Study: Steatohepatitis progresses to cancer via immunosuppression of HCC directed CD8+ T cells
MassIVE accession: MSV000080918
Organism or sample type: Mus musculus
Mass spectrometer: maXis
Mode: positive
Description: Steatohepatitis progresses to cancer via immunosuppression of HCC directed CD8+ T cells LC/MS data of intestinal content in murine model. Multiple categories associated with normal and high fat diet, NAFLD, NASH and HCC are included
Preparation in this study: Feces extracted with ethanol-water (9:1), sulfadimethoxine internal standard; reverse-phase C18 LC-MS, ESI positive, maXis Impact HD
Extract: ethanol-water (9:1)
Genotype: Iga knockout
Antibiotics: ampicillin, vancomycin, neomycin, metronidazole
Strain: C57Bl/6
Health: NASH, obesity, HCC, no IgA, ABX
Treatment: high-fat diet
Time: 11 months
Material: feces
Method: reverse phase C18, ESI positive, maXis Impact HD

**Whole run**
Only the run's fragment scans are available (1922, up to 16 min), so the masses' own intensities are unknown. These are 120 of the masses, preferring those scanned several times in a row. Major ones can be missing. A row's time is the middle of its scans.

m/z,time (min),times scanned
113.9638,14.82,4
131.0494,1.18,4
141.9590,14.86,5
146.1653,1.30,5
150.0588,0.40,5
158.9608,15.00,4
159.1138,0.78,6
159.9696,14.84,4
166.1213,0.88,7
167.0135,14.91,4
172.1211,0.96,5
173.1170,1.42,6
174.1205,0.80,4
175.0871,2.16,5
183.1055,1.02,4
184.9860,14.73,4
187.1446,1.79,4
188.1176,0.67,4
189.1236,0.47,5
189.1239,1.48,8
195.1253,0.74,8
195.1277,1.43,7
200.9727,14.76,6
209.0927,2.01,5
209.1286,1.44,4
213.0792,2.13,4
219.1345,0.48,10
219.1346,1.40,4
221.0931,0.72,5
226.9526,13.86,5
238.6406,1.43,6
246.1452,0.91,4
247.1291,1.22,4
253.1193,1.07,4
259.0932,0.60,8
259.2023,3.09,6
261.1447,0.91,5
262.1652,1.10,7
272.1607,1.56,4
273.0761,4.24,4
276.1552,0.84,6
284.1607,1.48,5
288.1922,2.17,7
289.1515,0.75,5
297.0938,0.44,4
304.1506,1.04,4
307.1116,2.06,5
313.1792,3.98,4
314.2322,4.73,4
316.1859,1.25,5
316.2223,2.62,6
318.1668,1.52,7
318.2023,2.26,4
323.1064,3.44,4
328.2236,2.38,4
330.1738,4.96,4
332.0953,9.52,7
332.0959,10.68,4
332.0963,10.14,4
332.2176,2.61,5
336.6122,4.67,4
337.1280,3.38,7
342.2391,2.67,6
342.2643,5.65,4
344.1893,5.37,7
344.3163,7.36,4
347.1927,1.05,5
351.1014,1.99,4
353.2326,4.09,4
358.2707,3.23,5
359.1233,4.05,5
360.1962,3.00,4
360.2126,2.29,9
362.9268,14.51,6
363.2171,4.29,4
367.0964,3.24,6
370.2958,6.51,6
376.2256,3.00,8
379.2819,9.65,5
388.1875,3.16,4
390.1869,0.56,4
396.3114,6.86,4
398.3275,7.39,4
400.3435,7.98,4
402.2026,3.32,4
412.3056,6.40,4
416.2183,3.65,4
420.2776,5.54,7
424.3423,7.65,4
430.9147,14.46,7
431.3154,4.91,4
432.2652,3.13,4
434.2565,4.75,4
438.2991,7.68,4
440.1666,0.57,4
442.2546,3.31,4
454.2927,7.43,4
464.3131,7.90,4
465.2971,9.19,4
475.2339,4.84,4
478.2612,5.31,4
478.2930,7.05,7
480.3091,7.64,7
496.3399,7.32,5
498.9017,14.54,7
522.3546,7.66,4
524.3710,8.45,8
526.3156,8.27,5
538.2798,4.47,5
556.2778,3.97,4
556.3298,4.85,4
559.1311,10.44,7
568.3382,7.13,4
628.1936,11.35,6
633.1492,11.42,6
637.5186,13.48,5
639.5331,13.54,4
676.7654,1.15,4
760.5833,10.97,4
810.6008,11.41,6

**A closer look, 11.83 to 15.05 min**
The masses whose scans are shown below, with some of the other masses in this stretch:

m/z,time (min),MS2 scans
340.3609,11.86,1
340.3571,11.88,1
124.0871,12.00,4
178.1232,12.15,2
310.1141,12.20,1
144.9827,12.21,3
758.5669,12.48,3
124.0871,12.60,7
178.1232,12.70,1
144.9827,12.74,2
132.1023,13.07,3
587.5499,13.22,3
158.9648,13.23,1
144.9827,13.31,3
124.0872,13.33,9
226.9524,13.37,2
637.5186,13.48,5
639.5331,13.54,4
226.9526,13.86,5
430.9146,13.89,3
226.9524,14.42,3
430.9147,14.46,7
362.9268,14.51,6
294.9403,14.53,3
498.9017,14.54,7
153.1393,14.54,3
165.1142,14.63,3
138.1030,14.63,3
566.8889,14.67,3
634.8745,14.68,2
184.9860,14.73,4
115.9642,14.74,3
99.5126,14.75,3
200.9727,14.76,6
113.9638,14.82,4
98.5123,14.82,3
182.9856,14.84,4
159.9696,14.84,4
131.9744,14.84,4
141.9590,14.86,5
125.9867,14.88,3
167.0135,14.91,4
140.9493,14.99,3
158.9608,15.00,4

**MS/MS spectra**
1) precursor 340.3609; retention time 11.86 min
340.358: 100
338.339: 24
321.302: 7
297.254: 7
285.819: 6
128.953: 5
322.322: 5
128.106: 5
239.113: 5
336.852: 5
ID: Best ion formula, uncertain: C22H46NO+. This scan alone may not settle the call.

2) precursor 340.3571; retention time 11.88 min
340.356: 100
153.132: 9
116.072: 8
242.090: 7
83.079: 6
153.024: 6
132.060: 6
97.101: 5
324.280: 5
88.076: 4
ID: Best ion formula, uncertain: C22H46NO+. This scan alone may not settle the call.

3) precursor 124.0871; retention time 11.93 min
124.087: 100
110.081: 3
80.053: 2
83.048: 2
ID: Composition C6H10N3+; not identified further. This scan alone may not settle the call.

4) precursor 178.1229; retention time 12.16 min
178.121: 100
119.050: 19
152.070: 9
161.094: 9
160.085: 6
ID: Composition C11H16NO+; not identified further.

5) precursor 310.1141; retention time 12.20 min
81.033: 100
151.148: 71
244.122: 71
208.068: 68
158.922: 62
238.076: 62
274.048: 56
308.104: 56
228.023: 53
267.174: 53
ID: Composition C11H20NO9+; not identified further. This scan alone may not settle the call.

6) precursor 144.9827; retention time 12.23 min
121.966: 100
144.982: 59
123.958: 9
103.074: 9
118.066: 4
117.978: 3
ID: Best ion formula, uncertain: C5H2N2NaS+. This scan alone may not settle the call. Some main peaks are unassigned, so the spectrum may be mixed.

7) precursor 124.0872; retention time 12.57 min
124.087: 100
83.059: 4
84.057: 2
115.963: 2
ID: Composition C6H10N3+; not identified further.

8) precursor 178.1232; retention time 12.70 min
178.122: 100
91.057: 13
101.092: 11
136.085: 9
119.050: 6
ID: Composition C11H16NO+; not identified further.

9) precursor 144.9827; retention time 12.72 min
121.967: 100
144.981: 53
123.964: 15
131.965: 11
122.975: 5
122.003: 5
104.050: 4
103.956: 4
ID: Best ion formula, uncertain: C5H2N2NaS+. This scan alone may not settle the call. Some main peaks are unassigned, so the spectrum may be mixed.

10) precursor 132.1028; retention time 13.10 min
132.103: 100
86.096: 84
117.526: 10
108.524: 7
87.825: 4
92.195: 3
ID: Likely formula C6H13NO2 ([M+H]+, ion C6H14NO2+). (p = 0.87). Likely class: Carboxylic acids and derivatives. This scan alone may not settle the call.
Ranked candidates for C6H13NO2 [M+H]+:
  Isoleucine, CCC(C)C(N)C(=O)O 27%
  Leucine, CC(C)CC(N)C(=O)O 4%
  other 69%

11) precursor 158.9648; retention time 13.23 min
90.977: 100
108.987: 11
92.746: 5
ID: Likely salt cluster ion. (p = 0.97)

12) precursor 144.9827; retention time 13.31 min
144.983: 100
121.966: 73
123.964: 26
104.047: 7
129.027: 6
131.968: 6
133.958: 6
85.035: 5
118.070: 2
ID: Composition C5H2N2NaS+; not identified further. This scan alone may not settle the call.

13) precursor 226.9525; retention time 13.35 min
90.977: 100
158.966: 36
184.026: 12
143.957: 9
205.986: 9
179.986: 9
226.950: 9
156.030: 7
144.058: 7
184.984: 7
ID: Likely salt cluster ion. This scan alone may not settle the call. (p = 0.78)

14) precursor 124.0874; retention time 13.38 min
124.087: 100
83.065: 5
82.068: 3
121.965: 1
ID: Composition C6H10N3+; not identified further. This scan alone may not settle the call.

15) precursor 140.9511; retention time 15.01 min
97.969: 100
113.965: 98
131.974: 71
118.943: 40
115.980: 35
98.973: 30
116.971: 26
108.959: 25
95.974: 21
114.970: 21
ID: Likely inorganic or metal-containing ion. (p = 0.80)

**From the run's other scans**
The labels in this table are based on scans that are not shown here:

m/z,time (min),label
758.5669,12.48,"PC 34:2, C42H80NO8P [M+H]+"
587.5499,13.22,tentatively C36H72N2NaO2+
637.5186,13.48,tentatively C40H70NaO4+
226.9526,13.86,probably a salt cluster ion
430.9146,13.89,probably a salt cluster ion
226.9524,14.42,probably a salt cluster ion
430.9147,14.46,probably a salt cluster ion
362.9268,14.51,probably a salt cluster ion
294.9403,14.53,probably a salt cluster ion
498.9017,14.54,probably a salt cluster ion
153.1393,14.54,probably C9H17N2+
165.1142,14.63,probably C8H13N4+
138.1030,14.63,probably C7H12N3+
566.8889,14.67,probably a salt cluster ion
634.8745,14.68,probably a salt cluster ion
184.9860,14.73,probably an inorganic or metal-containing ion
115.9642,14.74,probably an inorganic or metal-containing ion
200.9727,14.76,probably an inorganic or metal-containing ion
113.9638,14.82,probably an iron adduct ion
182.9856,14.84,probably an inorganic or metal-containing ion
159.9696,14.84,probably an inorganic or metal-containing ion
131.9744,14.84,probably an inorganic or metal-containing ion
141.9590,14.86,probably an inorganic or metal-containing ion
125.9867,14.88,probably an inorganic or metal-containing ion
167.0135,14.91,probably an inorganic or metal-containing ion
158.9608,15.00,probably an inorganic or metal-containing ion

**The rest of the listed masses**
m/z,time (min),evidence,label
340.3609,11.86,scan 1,tentatively C22H46NO+
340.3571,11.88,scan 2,tentatively C22H46NO+
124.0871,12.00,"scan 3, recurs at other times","probably C6H10N3+ (perhaps background, or a peak's tail)"
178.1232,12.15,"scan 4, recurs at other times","probably C11H16NO+ (perhaps background, or a peak's tail)"
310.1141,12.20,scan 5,probably C11H20NO9+
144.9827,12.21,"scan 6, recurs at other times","tentatively C5H2N2NaS+ (the spectrum may be mixed) (perhaps background, or a peak's tail)"
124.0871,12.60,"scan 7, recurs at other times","probably C6H10N3+ (perhaps background, or a peak's tail)"
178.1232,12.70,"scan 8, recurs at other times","probably C11H16NO+ (perhaps background, or a peak's tail)"
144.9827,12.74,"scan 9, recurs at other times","tentatively C5H2N2NaS+ (the spectrum may be mixed) (perhaps background, or a peak's tail)"
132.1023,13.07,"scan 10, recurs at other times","probably C6H13NO2 [M+H]+ (perhaps background, or a peak's tail)"
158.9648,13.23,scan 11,probably a salt cluster ion
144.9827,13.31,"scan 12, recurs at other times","probably C5H2N2NaS+ (perhaps background, or a peak's tail)"
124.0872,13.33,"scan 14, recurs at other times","probably C6H10N3+ (perhaps background, or a peak's tail)"
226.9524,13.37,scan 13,probably a salt cluster ion
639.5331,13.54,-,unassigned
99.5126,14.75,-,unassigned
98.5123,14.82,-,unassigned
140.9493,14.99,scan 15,probably an inorganic or metal-containing ion